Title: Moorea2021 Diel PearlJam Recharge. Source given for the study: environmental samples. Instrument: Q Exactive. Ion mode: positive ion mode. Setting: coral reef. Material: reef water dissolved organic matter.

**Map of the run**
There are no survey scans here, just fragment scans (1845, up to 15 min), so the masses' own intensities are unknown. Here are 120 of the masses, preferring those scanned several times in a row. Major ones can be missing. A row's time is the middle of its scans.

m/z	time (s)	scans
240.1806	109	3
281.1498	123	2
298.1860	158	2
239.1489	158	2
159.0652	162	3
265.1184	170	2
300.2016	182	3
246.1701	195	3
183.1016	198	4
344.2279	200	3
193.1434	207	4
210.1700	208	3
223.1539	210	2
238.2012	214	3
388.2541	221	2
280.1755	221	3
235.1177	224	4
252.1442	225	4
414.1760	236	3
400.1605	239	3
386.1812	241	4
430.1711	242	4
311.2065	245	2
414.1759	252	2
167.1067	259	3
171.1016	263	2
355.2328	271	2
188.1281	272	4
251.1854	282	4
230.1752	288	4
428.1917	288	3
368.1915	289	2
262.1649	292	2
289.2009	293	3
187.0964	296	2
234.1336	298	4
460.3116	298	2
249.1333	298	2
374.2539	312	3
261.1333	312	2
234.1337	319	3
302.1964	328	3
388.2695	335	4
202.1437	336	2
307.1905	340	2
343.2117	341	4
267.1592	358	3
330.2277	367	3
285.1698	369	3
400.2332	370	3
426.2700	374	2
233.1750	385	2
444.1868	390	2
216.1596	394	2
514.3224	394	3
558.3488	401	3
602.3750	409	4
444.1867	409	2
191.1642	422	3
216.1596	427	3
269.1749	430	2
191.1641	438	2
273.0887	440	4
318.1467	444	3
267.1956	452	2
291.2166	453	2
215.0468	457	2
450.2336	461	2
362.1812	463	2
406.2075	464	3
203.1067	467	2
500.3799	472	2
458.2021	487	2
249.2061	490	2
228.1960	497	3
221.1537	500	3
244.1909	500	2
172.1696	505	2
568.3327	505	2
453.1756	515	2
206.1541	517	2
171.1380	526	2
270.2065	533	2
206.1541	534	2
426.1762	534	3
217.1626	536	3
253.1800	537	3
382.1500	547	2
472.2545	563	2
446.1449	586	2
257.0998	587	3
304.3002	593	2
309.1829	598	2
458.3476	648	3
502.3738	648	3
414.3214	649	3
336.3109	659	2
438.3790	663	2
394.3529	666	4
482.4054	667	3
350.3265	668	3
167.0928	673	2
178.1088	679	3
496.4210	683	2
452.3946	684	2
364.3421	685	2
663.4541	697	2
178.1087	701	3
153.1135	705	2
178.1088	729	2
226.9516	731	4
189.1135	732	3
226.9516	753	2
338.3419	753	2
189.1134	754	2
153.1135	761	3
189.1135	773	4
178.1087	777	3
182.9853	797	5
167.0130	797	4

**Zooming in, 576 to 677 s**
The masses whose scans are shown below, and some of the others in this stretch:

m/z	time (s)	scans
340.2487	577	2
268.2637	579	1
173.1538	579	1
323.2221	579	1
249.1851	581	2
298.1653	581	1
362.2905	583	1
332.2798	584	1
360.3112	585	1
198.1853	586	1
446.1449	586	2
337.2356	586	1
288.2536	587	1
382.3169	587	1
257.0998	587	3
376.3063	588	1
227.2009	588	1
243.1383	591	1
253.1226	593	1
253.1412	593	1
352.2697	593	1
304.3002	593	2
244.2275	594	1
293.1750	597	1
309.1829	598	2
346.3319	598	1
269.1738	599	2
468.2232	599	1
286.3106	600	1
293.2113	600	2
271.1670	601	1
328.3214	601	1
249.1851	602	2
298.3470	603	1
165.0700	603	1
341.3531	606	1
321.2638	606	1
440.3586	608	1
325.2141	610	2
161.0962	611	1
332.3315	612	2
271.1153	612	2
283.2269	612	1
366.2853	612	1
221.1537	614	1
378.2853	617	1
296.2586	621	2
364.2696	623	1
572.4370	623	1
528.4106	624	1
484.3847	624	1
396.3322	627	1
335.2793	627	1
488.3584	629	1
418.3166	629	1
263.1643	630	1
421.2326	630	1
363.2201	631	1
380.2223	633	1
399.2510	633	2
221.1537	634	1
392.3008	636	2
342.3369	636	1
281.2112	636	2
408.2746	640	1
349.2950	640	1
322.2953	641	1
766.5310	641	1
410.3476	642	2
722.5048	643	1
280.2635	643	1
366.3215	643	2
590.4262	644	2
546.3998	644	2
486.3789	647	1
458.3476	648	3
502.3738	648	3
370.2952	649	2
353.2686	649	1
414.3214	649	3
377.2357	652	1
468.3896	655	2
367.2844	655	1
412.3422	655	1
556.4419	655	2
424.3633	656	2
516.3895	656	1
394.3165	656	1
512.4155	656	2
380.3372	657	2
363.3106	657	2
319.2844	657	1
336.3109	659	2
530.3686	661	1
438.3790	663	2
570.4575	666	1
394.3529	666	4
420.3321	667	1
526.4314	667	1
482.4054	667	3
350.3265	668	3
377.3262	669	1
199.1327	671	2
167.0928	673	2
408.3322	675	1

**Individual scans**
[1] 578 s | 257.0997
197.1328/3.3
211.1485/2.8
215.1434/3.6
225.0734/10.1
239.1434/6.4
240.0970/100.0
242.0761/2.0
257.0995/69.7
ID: Ion C16H17OS+, likely [M+H]+ of C16H16OS; structure open.
Candidates for C16H16OS [M+H]+, with the chance of each: 4% 3-ethyl-8-methyl-6H-benzo[c]thiochromene 5-oxide, CCc1ccc2c(c1)S(=O)Cc1cc(C)ccc1-2; 3% 2,9,9-trimethylthioxanthene 10-oxide, Cc1ccc2c(c1)C(C)(C)c1ccccc1S2=O; 3% CCc1ccc2c(c1)S(=O)c1cc(CC)ccc1-2 (in silico); 90% something else
Assigned peaks: 225.0734: C15H13S+ (loss of CH4O); 240.0970: C16H16S+•; 257.0995: C16H17OS+ (precursor)

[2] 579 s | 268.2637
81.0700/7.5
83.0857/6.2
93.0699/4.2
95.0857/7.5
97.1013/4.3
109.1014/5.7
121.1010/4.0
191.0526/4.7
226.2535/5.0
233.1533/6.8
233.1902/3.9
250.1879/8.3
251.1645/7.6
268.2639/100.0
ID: Ion C17H34NO+, likely [M+H]+ of C17H33NO; structure open. A better scan would help confirm this.
Assigned peaks: 81.0700: C6H9+; 83.0857: C6H11+; 93.0699: C7H9+; 95.0857: C7H11+; 97.1013: C7H13+; 109.1014: C8H13+; 121.1010: C9H13+; 226.2535: C15H32N+ (loss of C2H2O); 268.2639: C17H34NO+ (precursor)

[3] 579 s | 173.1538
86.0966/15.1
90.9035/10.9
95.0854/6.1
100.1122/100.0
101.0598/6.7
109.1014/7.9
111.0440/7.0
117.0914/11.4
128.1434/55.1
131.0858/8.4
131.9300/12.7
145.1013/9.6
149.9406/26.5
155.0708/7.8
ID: Losses from the precursor: C4H8 to 117.0914. Small ions: 128.1434 C8H18N+, 117.0914 C6H13O2+, 101.0598 C5H9O2+, 100.1122 C6H14N+.

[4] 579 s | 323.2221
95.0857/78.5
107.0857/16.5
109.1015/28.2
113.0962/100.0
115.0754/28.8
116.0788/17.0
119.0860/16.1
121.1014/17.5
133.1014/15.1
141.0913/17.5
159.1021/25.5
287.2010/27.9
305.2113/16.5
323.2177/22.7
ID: Ion formula C19H31O4+; adduct and structure open.
Assigned peaks: 95.0857: C7H11+; 107.0857: C8H11+; 109.1015: C8H13+; 113.0962: C7H13O+; 115.0754: C6H11O2+; 119.0860: C9H11+; 121.1014: C9H13+; 133.1014: C10H13+; 141.0913: C8H13O2+; 159.1021: C8H15O3+; 287.2010: C19H27O2+ (loss of 2 H2O); 305.2113: C19H29O3+ (loss of H2O)

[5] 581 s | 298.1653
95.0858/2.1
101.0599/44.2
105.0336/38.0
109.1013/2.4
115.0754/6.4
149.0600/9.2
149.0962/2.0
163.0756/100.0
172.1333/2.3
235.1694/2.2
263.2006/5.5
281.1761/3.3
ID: Ion C15H24NO5+, likely [M+NH4]+ of C15H20O5; structure open.
Assigned peaks: 101.0599: C5H9O2+; 105.0336: C7H5O+; 115.0754: C6H11O2+; 149.0600: C9H9O2+; 163.0756: C10H11O2+

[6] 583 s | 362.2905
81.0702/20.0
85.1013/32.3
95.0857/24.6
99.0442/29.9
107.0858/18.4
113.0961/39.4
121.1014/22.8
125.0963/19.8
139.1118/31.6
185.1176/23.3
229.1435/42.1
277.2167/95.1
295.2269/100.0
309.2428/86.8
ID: A weak lead: FA 18:1;O3 methyl ester, C19H36O5, [M+NH4]+.
Assigned peaks: 81.0702: C6H9+; 85.1013: C6H13+; 95.0857: C7H11+; 99.0442: C5H7O2+; 107.0858: C8H11+; 113.0961: C7H13O+; 121.1014: C9H13+; 125.0963: C8H13O+; 139.1118: C9H15O+; 185.1176: C10H17O3+; 277.2167: C18H29O2+; 295.2269: C18H31O3+; 309.2428: C19H33O3+ (loss of 2 H2O + NH3)

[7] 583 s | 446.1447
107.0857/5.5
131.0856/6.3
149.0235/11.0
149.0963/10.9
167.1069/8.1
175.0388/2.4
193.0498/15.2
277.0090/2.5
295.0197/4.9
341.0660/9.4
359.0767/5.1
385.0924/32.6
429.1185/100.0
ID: Ion C22H24NO9+, likely [M+NH4]+ of C22H20O9; structure open.
Candidates for C22H20O9 [M+NH4]+, with the chance of each: 26% O=C1OCCOCCOC(=O)c2ccc(cc2)C(=O)OCCOC(=O)c2ccc1cc2; 12% O=C1OCCOCCOC(=O)c2cccc(c2)C(=O)OCCOC(=O)c2cccc1c2; 9% O=C1OCCOCCOC(=O)c2ccccc2C(=O)OCCOC(=O)c2ccccc21; 53% something else
Assigned peaks: 107.0857: C8H11+; 131.0856: C10H11+; 149.0235: C8H5O3+; 149.0963: C10H13O+; 167.1069: C10H15O2+; 193.0498: C10H9O4+; 341.0660: C18H13O7+; 359.0767: C18H15O8+ (loss of C4H9NO); 385.0924: C20H17O8+ (loss of C2H7NO); 429.1185: C22H21O9+ (loss of NH3)

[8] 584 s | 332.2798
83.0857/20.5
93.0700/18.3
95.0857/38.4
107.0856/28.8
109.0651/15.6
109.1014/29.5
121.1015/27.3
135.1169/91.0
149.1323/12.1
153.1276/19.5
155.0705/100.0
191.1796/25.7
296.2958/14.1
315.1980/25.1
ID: Ion C18H38NO4+, likely [M+NH4]+ of C18H34O4; structure open.
Candidates for C18H34O4 [M+NH4]+, with the chance of each: 28% CC(C)CC(C)(C#CC(C)(CC(C)C)OCCO)OCCO; 72% something else
Assigned peaks: 83.0857: C6H11+; 93.0700: C7H9+; 95.0857: C7H11+; 107.0856: C8H11+; 109.0651: C7H9O+; 109.1014: C8H13+; 121.1015: C9H13+; 135.1169: C10H15+; 149.1323: C11H17+; 153.1276: C10H17O+; 155.0705: C8H11O3+

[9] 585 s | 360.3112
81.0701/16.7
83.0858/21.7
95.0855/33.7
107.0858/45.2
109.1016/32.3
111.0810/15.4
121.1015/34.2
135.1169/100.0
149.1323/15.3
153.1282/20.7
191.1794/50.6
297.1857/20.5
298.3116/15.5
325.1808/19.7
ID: Ion formula probably C20H42NO4+.
Candidates for C20H38O4 [M+NH4]+, with the chance of each: 6% 3-hexanoyloxytetradecanoic acid, CCCCCCCCCCCC(CC(=O)O)OC(=O)CCCCC; 4% 8-hexanoyloxytetradecanoic acid, CCCCCCC(CCCCCCC(=O)O)OC(=O)CCCCC; 90% something else
Assigned peaks: 81.0701: C6H9+; 83.0858: C6H11+; 95.0855: C7H11+; 107.0858: C8H11+; 109.1016: C8H13+; 111.0810: C7H11O+; 121.1015: C9H13+; 135.1169: C10H15+; 149.1323: C11H17+; 153.1282: C10H17O+; 191.1794: C14H23+; 298.3116: C19H40NO+ (loss of CH2O3)

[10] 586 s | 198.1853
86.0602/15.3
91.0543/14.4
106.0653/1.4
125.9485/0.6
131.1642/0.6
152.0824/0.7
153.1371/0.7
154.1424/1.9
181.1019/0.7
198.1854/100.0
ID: A weak lead: FA 11:1 amide of methylamine, C12H23NO, [M+H]+.
Assigned peaks: 86.0602: C4H8NO+; 91.0543: C7H7+; 198.1854: C12H24NO+ (precursor)

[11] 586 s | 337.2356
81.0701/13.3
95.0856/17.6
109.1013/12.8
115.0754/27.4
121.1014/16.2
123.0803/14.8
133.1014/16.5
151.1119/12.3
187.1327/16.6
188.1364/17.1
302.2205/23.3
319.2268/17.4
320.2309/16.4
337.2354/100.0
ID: Comes out with scan 8, and the two masses fit one molecule, C18H34O4, as [M+NH4]+ there and [M+Na]+ here. That would make the ion C18H34NaO4+.
Assigned peaks: 81.0701: C6H9+; 95.0856: C7H11+; 109.1013: C8H13+; 115.0754: C6H11O2+; 121.1014: C9H13+; 123.0803: C8H11O+; 133.1014: C10H13+; 151.1119: C10H15O+; 187.1327: C10H19O3+; 337.2354: C18H34NaO4+ (precursor)

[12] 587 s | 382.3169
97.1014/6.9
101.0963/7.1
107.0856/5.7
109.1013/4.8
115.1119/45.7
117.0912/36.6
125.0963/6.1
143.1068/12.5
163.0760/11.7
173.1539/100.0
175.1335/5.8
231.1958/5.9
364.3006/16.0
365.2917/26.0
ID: Losses from the precursor: NH3 to 365.2917. Small ions: 173.1539 C10H21O2+, 143.1068 C8H15O2+, 125.0963 C8H13O+, 117.0912 C6H13O2+, 115.1119 C7H15O+, 107.0856 C8H11+, 101.0963 C6H13O+, 97.1014 C7H13+.

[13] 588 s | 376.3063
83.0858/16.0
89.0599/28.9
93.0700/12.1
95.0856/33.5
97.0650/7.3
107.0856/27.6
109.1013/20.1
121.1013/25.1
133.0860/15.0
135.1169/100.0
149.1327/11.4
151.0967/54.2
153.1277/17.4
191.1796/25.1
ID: Ion C20H42NO5+, likely [M+NH4]+ of C20H38O5; structure open.
Assigned peaks: 83.0858: C6H11+; 93.0700: C7H9+; 95.0856: C7H11+; 97.0650: C6H9O+; 107.0856: C8H11+; 109.1013: C8H13+; 121.1013: C9H13+; 135.1169: C10H15+; 149.1327: C11H17+; 151.0967: C6H15O4+; 153.1277: C10H17O+; 191.1796: C14H23+

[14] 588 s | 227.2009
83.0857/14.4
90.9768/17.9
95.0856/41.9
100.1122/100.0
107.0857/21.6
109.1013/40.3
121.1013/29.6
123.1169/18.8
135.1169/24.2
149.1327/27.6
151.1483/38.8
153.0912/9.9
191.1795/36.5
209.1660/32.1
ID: Ion C14H27O2+, likely [M+H]+ of C14H26O2; structure open.
Assigned peaks: 83.0857: C6H11+; 95.0856: C7H11+; 107.0857: C8H11+; 109.1013: C8H13+; 121.1013: C9H13+; 123.1169: C9H15+; 149.1327: C11H17+; 151.1483: C11H19+ (loss of C3H8O2); 191.1795: C14H23+ (loss of 2 H2O)

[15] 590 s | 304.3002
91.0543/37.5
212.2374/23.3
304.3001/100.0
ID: Benzododecinium, CCCCCCCCCCCC[N+](C)(C)Cc1ccccc1 or a close isomer (C21H38N, [M]+). Class: Benzene and substituted derivatives.
Assigned peaks: 91.0543: C7H7+; 212.2374: C14H30N+ (loss of C7H8); 304.3001: C21H38N+ (precursor)

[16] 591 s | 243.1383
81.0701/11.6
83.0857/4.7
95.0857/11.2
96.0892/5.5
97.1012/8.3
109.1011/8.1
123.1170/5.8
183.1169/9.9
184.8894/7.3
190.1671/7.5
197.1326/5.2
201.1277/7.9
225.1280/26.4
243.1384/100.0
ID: Ion formula C16H19O2+; adduct and structure open.
Assigned peaks: 81.0701: C6H9+; 83.0857: C6H11+; 95.0857: C7H11+; 97.1012: C7H13+; 109.1011: C8H13+; 123.1170: C9H15+; 183.1169: C14H15+ (loss of C2H4O2); 197.1326: C15H17+ (loss of CH2O2); 201.1277: C14H17O+ (loss of C2H2O); 225.1280: C16H17O+ (loss of H2O); 243.1384: C16H19O2+ (precursor)

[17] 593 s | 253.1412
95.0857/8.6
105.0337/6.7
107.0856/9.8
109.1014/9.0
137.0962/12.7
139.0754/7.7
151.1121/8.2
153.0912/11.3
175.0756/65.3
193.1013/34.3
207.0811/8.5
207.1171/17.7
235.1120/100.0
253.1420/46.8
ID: Ion C12H22NaO4+, likely [M+Na]+ of C12H22O4; structure open. Much of the strong signal is not assigned to this ion.

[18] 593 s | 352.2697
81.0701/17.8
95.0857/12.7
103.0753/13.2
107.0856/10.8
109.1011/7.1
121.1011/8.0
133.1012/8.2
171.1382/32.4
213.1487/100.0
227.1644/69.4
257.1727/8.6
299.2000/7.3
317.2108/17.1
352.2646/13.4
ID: Small ions: 133.1012 C10H13+, 121.1011 C9H13+, 109.1011 C8H13+, 107.0856 C8H11+, 103.0753 C5H11O2+, 95.0857 C7H11+, 81.0701 C6H9+.

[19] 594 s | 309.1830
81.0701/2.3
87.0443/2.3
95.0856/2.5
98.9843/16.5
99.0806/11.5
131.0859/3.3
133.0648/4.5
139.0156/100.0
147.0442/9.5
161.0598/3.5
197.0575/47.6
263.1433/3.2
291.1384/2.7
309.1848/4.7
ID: Ion formula probably C14H30O5P+.
Assigned peaks: 98.9843: H4O4P+; 99.0806: C6H11O+; 133.0648: C9H9O+; 139.0156: C3H8O4P+; 197.0575: C6H14O5P+; 309.1848: C14H30O5P+ (precursor)

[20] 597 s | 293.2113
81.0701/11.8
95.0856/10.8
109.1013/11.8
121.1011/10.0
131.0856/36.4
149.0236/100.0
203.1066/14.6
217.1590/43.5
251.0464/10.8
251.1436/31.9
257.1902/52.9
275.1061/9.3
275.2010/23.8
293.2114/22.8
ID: Ion formula C18H29O3+; adduct and structure open.
Assigned peaks: 81.0701: C6H9+; 95.0856: C7H11+; 109.1013: C8H13+; 121.1011: C9H13+; 131.0856: C10H11+; 217.1590: C15H21O+ (loss of C3H8O2); 257.1902: C18H25O+ (loss of 2 H2O); 275.2010: C18H27O2+ (loss of H2O); 293.2114: C18H29O3+ (precursor)

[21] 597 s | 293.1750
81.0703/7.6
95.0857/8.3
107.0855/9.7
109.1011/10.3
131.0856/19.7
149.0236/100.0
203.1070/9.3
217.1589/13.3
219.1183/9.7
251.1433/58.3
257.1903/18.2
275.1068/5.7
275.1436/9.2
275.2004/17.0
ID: Ion C17H25O4+, likely [M+H]+ of C17H24O4; structure open.
Assigned peaks: 81.0703: C6H9+; 95.0857: C7H11+; 107.0855: C8H11+; 109.1011: C8H13+; 131.0856: C10H11+; 149.0236: C8H5O3+; 203.1070: C13H15O2+ (loss of C4H10O2); 217.1589: C15H21O+ (loss of C2H4O3)

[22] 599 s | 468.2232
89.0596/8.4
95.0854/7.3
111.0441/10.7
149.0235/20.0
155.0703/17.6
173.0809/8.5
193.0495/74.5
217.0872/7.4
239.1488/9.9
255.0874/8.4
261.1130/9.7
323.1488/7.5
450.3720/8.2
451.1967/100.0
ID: Ion C23H34NO9+, likely [M+NH4]+ of C23H30O9; structure open. Class: Carboxylic acids and derivatives.
Assigned peaks: 89.0596: C4H9O2+; 95.0854: C7H11+; 111.0441: C6H7O2+; 149.0235: C8H5O3+; 155.0703: C8H11O3+; 173.0809: C8H13O4+; 193.0495: C10H9O4+; 239.1488: C10H23O6+; 255.0874: C12H15O6+; 261.1130: C15H17O4+; 323.1488: C17H23O6+; 451.1967: C23H31O9+ (loss of NH3)

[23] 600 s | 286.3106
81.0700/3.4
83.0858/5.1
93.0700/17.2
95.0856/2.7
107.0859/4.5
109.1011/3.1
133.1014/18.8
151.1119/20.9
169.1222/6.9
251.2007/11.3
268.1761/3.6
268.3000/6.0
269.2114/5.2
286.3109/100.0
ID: Ion C18H40NO+, likely [M+H]+ of C18H39NO; structure open.

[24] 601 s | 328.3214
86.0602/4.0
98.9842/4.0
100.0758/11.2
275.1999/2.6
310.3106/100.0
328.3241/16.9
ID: Ion C20H42NO2+, likely [M+H]+ of C20H41NO2; structure open.
Assigned peaks: 86.0602: C4H8NO+; 100.0758: C5H10NO+; 310.3106: C20H40NO+ (loss of H2O); 328.3241: C20H42NO2+ (precursor)

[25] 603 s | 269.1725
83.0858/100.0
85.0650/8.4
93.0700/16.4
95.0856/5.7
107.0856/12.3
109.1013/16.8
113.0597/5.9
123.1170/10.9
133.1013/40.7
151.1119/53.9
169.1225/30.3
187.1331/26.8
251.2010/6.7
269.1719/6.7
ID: Ion formula probably C13H26NaO4+. A better scan would help confirm this.
Assigned peaks: 83.0858: C6H11+; 85.0650: C5H9O+; 93.0700: C7H9+; 95.0856: C7H11+; 107.0856: C8H11+; 109.1013: C8H13+; 113.0597: C6H9O2+; 123.1170: C9H15+; 133.1013: C10H13+; 151.1119: C10H15O+; 169.1225: C10H17O2+; 187.1331: C10H19O3+ (loss of C3H7NaO); 269.1719: C13H26NaO4+ (precursor)

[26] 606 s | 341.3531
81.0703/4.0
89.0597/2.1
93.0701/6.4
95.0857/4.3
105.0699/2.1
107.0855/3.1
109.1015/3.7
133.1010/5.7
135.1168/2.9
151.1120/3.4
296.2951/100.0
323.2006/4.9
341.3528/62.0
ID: Tentatively N-[3-(dimethylamino)propyl]hexadecanamide, CCCCCCCCCCCCCCCC(=O)NCCCN(C)C or a related isomer (C21H44N2O, [M+H]+).
Assigned peaks: 93.0701: C7H9+; 95.0857: C7H11+; 133.1010: C10H13+; 296.2951: C19H38NO+ (loss of C2H7N); 341.3528: C21H45N2O+ (precursor)

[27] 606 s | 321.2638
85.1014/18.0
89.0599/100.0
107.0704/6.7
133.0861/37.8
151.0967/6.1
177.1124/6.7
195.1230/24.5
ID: Ion formula C17H37O5+; adduct and structure open. Class: Organooxygen compounds.
Assigned peaks: 85.1014: C6H13+; 107.0704: C4H11O3+; 151.0967: C6H15O4+; 195.1230: C8H19O5+

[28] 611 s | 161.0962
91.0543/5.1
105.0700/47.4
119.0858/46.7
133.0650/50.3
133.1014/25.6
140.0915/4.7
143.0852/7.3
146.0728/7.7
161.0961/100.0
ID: Ion formula C11H13O+; adduct and structure open.
Assigned peaks: 91.0543: C7H7+ (loss of C4H6O); 105.0700: C8H9+ (loss of C3H4O); 119.0858: C9H11+ (loss of C2H2O); 133.0650: C9H9O+ (loss of C2H4); 133.1014: C10H13+ (loss of CO); 143.0852: C11H11+ (loss of H2O); 146.0728: C10H10O+•; 161.0961: C11H13O+ (precursor)

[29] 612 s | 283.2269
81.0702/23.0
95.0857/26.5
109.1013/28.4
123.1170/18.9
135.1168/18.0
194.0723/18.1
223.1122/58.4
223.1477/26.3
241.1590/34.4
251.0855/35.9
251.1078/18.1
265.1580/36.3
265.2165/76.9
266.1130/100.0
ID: Ion formula C17H31O3+; adduct and structure open.

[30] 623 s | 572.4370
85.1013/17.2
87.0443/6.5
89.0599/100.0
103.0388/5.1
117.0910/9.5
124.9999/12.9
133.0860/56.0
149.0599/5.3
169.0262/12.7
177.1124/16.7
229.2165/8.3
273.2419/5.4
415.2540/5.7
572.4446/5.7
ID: Ion C28H62NO10+, likely [M+NH4]+ of C28H58O10; structure open. Class: Organooxygen compounds.
Candidates for C28H58O10 [M+NH4]+, with the chance of each: 46% CCCCCCCCCCOCCOCCOCCOCCOCCOCCOCCOCCOCCO; 5% CC(C)CCCCCCCOCCOCCOCCOCCOCCOCCOCCOCCOCCO; 49% something else
Assigned peaks: 85.1013: C6H13+; 87.0443: C4H7O2+; 89.0599: C4H9O2+; 103.0388: C4H7O3+; 117.0910: C6H13O2+; 133.0860: C6H13O3+; 149.0599: C9H9O2+; 177.1124: C8H17O4+; 229.2165: C14H29O2+; 273.2419: C16H33O3+; 415.2540: C18H39O10+

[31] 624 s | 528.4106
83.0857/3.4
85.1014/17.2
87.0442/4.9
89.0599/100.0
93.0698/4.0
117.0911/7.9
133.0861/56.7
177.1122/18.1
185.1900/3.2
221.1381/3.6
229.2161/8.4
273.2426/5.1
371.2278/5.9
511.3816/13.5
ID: Ion C26H58NO9+, likely [M+NH4]+ of C26H54O9; structure open. Class: Organooxygen compounds.
Candidates for C26H54O9 [M+NH4]+, with the chance of each: 46% CCCCCCCCCCOCCOCCOCCOCCOCCOCCOCCOCCO; 5% CC(C)CCCCCCCOCCOCCOCCOCCOCCOCCOCCOCCO; 49% something else
Assigned peaks: 85.1014: C6H13+; 87.0442: C4H7O2+; 89.0599: C4H9O2+; 93.0698: C7H9+; 117.0911: C6H13O2+; 133.0861: C6H13O3+; 177.1122: C8H17O4+; 229.2161: C14H29O2+; 273.2426: C16H33O3+; 371.2278: C16H35O9+

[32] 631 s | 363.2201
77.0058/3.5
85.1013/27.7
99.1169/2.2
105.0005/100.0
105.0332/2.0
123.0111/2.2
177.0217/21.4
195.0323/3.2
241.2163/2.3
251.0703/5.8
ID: Ion C18H35O5S+, likely [M+H]+ of C18H34O5S; structure open. Class: Carboxylic acids and derivatives.
Candidates for C18H34O5S [M+H]+, with the chance of each: 12% CCCCCCCCCCCCOC(=O)CCS(=O)CCC(=O)O (in silico); 88% something else
Assigned peaks: 85.1013: C6H13+; 105.0005: C3H5O2S+; 177.0217: C6H9O4S+

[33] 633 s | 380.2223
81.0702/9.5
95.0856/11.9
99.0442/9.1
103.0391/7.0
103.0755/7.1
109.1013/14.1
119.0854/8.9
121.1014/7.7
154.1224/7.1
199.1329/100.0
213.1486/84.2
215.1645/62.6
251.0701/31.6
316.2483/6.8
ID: The ion is best explained as C24H30NO3+.
Assigned peaks: 81.0702: C6H9+; 95.0856: C7H11+; 99.0442: C5H7O2+; 103.0391: C4H7O3+; 103.0755: C5H11O2+; 109.1013: C8H13+; 119.0854: C9H11+; 121.1014: C9H13+; 154.1224: C9H16NO+; 199.1329: C11H19O3+; 213.1486: C12H21O3+; 215.1645: C12H23O3+; 251.0701: C16H11O3+

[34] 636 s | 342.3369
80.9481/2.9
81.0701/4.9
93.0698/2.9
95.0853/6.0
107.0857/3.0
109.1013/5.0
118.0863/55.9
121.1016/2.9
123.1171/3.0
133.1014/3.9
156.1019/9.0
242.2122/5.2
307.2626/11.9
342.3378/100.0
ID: Ion formula probably C21H44NO2+.
Assigned peaks: 81.0701: C6H9+; 93.0698: C7H9+; 95.0853: C7H11+; 107.0857: C8H11+; 109.1013: C8H13+; 118.0863: C5H12NO2+; 121.1016: C9H13+; 123.1171: C9H15+; 133.1014: C10H13+; 242.2122: C14H28NO2+; 342.3378: C21H44NO2+ (precursor)

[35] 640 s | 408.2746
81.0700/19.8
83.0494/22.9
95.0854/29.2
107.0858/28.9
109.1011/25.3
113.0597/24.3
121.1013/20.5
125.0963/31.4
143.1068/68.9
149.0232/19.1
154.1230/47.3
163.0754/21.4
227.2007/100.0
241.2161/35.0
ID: Ion formula C23H38NO5+; adduct and structure open.
Assigned peaks: 81.0700: C6H9+; 83.0494: C5H7O+; 95.0854: C7H11+; 107.0858: C8H11+; 109.1011: C8H13+; 113.0597: C6H9O2+; 121.1013: C9H13+; 125.0963: C8H13O+; 143.1068: C8H15O2+; 149.0232: C8H5O3+; 154.1230: C9H16NO+; 163.0754: C10H11O2+; 227.2007: C14H27O2+; 241.2161: C15H29O2+

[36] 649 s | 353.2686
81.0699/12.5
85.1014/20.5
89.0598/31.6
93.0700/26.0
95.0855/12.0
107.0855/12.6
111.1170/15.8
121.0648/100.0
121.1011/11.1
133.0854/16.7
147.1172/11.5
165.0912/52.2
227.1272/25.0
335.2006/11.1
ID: Ion C21H37O4+, likely [M+H]+ of C21H36O4; structure open.
Candidates for C21H36O4 [M+H]+, with the chance of each: 20% 2-[2-[2-(4-nonylphenoxy)ethoxy]ethoxy]ethanol, CCCCCCCCCc1ccc(OCCOCCOCCO)cc1; 80% something else
Assigned peaks: 81.0699: C6H9+; 85.1014: C6H13+; 93.0700: C7H9+; 95.0855: C7H11+; 107.0855: C8H11+; 111.1170: C8H15+; 121.0648: C8H9O+; 121.1011: C9H13+; 147.1172: C11H15+; 165.0912: C10H13O2+; 227.1272: C12H19O4+

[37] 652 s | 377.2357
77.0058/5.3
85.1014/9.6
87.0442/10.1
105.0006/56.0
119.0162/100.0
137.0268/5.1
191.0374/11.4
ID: Ion C19H37O5S+, likely [M+H]+ of C19H36O5S; structure open. Class: Carboxylic acids and derivatives.
Assigned peaks: 77.0058: C2H5OS+; 85.1014: C6H13+; 87.0442: C4H7O2+; 105.0006: C3H5O2S+; 119.0162: C4H7O2S+; 137.0268: C4H9O3S+; 191.0374: C7H11O4S+

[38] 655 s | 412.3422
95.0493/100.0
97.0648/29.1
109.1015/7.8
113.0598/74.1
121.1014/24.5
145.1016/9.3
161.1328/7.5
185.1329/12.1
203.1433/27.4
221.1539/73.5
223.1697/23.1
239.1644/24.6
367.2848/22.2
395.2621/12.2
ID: Ion formula C24H46NO4+; adduct and structure open.
Assigned peaks: 95.0493: C6H7O+; 97.0648: C6H9O+; 109.1015: C8H13+; 113.0598: C6H9O2+; 121.1014: C9H13+; 145.1016: C11H13+; 161.1328: C12H17+; 185.1329: C14H17+; 203.1433: C14H19O+; 221.1539: C14H21O2+; 223.1697: C14H23O2+; 239.1644: C14H23O3+; 367.2848: C22H39O4+ (loss of C2H7N)

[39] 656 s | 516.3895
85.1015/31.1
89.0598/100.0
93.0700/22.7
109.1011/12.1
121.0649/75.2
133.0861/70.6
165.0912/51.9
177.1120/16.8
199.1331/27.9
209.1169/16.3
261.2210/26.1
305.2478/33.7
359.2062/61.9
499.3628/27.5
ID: Tentatively CCCCCCCCCCc1ccc(OCCOCCOCCOCCOCCOCCO)cc1 or a related isomer (C28H50O7, [M+NH4]+).
Candidates for C28H50O7 [M+NH4]+, with the chance of each: 30% CCCCCCCCCCc1ccc(OCCOCCOCCOCCOCCOCCO)cc1; 3% CCCCCCCC(C)(C)c1ccc(OCCOCCOCCOCCOCCOCCO)cc1 (in silico); 67% something else
Assigned peaks: 85.1015: C6H13+; 93.0700: C7H9+; 109.1011: C8H13+; 121.0649: C8H9O+; 165.0912: C10H13O2+; 199.1331: C11H19O3+; 209.1169: C12H17O3+; 261.2210: C18H29O+; 359.2062: C18H31O7+; 499.3628: C28H51O7+ (loss of NH3)

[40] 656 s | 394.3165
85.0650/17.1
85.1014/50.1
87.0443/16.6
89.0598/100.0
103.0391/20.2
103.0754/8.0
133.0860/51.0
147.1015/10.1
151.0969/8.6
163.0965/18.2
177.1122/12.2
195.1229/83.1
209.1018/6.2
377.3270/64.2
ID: Ion C20H44NO6+, likely [M+NH4]+ of C20H40O6; structure open.
Assigned peaks: 85.0650: C5H9O+; 85.1014: C6H13+; 87.0443: C4H7O2+; 89.0598: C4H9O2+; 103.0391: C4H7O3+; 103.0754: C5H11O2+; 133.0860: C6H13O3+; 147.1015: C7H15O3+; 151.0969: C6H15O4+; 163.0965: C7H15O4+; 177.1122: C8H17O4+; 195.1229: C8H19O5+; 209.1018: C8H17O6+

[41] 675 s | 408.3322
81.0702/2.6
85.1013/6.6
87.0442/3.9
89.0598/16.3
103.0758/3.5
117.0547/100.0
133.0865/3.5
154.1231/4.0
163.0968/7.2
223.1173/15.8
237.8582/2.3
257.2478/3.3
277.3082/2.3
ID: [M+NH4]+ of C21H42O6; probably methyl 2-[2-[2-(2-dodecoxyethoxy)ethoxy]ethoxy]acetate, CCCCCCCCCCCCOCCOCCOCCOCC(=O)OC or a near isomer. Class: Carboxylic acids and derivatives.
Assigned peaks: 85.1013: C6H13+; 117.0547: C5H9O3+; 154.1231: C9H16NO+; 163.0968: C7H15O4+; 223.1173: C9H19O6+

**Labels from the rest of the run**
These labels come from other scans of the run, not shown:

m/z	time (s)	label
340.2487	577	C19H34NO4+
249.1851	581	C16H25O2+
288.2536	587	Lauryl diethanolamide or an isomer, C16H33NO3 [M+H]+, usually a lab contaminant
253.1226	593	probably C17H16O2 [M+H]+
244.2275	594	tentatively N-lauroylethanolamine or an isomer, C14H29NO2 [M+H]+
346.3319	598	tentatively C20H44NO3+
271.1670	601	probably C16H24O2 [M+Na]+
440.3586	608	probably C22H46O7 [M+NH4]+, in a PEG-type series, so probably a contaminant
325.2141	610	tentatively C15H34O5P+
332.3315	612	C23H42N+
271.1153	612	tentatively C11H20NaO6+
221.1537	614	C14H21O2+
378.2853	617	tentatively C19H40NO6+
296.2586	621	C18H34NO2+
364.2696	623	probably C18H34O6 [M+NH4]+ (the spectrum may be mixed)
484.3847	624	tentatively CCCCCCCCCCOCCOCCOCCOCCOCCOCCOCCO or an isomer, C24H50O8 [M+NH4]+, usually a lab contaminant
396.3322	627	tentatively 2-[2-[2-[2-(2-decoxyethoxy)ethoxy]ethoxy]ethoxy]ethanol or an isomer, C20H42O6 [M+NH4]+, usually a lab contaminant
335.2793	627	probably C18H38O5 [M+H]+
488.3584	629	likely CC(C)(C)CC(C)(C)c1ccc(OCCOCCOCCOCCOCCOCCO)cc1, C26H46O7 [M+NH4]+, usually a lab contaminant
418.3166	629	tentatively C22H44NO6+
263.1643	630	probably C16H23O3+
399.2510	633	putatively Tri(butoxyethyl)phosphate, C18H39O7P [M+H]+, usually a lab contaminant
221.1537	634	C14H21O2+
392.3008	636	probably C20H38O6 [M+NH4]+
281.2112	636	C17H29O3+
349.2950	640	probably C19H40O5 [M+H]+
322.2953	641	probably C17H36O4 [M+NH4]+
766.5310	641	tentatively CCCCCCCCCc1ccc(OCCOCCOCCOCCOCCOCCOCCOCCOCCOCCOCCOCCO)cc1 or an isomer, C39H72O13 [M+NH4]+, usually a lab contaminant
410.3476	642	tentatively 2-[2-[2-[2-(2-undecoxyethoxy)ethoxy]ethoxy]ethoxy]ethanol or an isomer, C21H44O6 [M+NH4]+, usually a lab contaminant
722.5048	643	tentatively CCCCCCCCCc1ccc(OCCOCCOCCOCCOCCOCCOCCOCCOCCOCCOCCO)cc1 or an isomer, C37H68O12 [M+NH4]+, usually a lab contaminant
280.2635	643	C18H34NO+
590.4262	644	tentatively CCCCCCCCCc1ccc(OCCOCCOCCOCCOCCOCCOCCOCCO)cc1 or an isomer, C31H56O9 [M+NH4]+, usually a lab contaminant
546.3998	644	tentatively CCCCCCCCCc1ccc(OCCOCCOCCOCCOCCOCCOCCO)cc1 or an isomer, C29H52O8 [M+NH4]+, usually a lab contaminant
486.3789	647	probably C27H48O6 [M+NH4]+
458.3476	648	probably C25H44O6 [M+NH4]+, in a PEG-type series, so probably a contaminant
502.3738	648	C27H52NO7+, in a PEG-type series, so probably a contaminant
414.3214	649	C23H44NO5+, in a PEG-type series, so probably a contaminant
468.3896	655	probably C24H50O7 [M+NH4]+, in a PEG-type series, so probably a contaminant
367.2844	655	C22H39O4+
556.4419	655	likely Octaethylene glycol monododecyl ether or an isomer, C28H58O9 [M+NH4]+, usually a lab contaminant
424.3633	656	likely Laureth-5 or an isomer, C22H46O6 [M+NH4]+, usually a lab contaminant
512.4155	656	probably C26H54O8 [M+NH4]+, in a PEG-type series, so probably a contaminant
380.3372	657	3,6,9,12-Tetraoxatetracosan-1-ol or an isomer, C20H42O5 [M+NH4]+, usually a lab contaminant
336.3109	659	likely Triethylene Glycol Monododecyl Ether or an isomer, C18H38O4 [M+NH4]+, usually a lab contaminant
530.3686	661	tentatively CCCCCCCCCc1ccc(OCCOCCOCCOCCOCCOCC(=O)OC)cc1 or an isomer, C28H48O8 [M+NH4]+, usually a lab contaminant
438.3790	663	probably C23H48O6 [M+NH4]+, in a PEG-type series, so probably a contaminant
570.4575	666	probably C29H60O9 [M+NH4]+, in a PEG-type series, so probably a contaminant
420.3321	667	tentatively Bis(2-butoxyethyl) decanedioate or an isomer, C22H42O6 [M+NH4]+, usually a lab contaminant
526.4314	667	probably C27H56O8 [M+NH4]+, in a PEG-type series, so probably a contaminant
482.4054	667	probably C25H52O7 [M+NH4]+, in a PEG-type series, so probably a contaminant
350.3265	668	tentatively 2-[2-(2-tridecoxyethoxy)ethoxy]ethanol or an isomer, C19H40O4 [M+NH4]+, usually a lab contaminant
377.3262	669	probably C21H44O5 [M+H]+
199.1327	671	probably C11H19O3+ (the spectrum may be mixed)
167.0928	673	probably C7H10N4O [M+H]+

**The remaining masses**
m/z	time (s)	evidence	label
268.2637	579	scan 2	probably C17H33NO [M+H]+
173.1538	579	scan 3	unassigned
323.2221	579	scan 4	C19H31O4+
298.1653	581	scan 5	probably C15H20O5 [M+NH4]+
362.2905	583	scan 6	tentatively FA 18:1;O3 methyl ester, C19H36O5 [M+NH4]+
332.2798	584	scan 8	probably C18H34O4 [M+NH4]+
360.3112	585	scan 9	tentatively C20H42NO4+
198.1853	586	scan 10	tentatively FA 11:1 amide of methylamine, C12H23NO [M+H]+
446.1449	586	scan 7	probably C22H20O9 [M+NH4]+
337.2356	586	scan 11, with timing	probably [M+Na]+ of the molecule that gives 332.2798 (C18H34O4)
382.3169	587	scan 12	unassigned
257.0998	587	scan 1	probably C16H16OS [M+H]+
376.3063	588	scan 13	probably C20H38O5 [M+NH4]+
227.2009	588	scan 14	probably C14H26O2 [M+H]+
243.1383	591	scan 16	C16H19O2+
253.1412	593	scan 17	probably C12H22O4 [M+Na]+ (the spectrum may be mixed)
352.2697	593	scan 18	unassigned
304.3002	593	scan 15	Benzododecinium or an isomer, C21H38N [M]+, usually a lab contaminant
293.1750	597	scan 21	probably C17H24O4 [M+H]+
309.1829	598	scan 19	tentatively C14H30O5P+
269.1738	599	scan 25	tentatively C13H26NaO4+
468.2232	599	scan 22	probably C23H30O9 [M+NH4]+
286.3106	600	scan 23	probably C18H39NO [M+H]+
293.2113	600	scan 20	C18H29O3+
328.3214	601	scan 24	probably C20H41NO2 [M+H]+
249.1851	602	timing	probably [M+H]+ of the molecule that gives 271.1670 (C16H24O2)
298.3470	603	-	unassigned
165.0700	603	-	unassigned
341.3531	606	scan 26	tentatively N-[3-(dimethylamino)propyl]hexadecanamide or an isomer, C21H44N2O [M+H]+, usually a lab contaminant
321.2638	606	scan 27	C17H37O5+
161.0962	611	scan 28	C11H13O+
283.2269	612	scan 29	probably C17H31O3+
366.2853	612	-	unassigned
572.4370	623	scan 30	probably C28H58O10 [M+NH4]+, in a PEG-type series, so probably a contaminant
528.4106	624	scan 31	probably C26H54O9 [M+NH4]+, in a PEG-type series, so probably a contaminant
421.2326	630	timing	probably [M+Na]+ of the molecule that gives 399.2510 (putatively Tri(butoxyethyl)phosphate), usually a lab contaminant
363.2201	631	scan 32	probably C18H34O5S [M+H]+
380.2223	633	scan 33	C24H30NO3+
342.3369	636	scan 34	tentatively C21H44NO2+
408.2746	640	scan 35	C23H38NO5+
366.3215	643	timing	probably [M+NH4]+ of the molecule that gives 349.2950 (C19H40O5)
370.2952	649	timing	probably [M+NH4]+ of the molecule that gives 353.2686 (C21H36O4)
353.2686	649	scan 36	probably C21H36O4 [M+H]+
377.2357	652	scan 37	probably C19H36O5S [M+H]+
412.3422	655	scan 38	C24H46NO4+
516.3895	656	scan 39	tentatively CCCCCCCCCCc1ccc(OCCOCCOCCOCCOCCOCCO)cc1 or an isomer, C28H50O7 [M+NH4]+, usually a lab contaminant
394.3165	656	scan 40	probably C20H40O6 [M+NH4]+
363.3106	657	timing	probably [M+H]+ of the molecule that gives 380.3372 (3,6,9,12-Tetraoxatetracosan-1-ol or an isomer), usually a lab contaminant
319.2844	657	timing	probably [M+H]+ of the molecule that gives 336.3109 (likely Triethylene Glycol Monododecyl Ether or an isomer), usually a lab contaminant
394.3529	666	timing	probably [M+NH4]+ of the molecule that gives 377.3262 (C21H44O5)
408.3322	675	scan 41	likely methyl 2-[2-[2-(2-dodecoxyethoxy)ethoxy]ethoxy]acetate or an isomer, C21H42O6 [M+NH4]+, usually a lab contaminant

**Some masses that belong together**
- At 584 s, 2 masses probably come from one molecule, C18H34O4: 332.2798 [M+NH4]+ and 337.2356 [M+Na]+.
- At 601 s, 2 masses probably come from one molecule, C16H24O2: 271.1670 [M+Na]+ and 249.1851 [M+H]+.
- At 633 s, 2 masses probably come from one molecule, putatively Tri(butoxyethyl)phosphate (C18H39O7P), usually a lab contaminant: 399.2510 [M+H]+ and 421.2326 [M+Na]+.
- At 640 s, 2 masses probably come from one molecule, C19H40O5: 349.2950 [M+H]+ and 366.3215 [M+NH4]+.
- At 649 s, 2 masses probably come from one molecule, C21H36O4: 353.2686 [M+H]+ and 370.2952 [M+NH4]+.
- At 657 s, 2 masses probably come from one molecule, 3,6,9,12-Tetraoxatetracosan-1-ol or an isomer (C20H42O5), usually a lab contaminant: 380.3372 [M+NH4]+ and 363.3106 [M+H]+.
- At 659 s, 2 masses probably come from one molecule, likely Triethylene Glycol Monododecyl Ether or an isomer (C18H38O4), usually a lab contaminant: 336.3109 [M+NH4]+ and 319.2844 [M+H]+.
- At 669 s, 2 masses probably come from one molecule, C21H44O5: 377.3262 [M+H]+ and 394.3529 [M+NH4]+.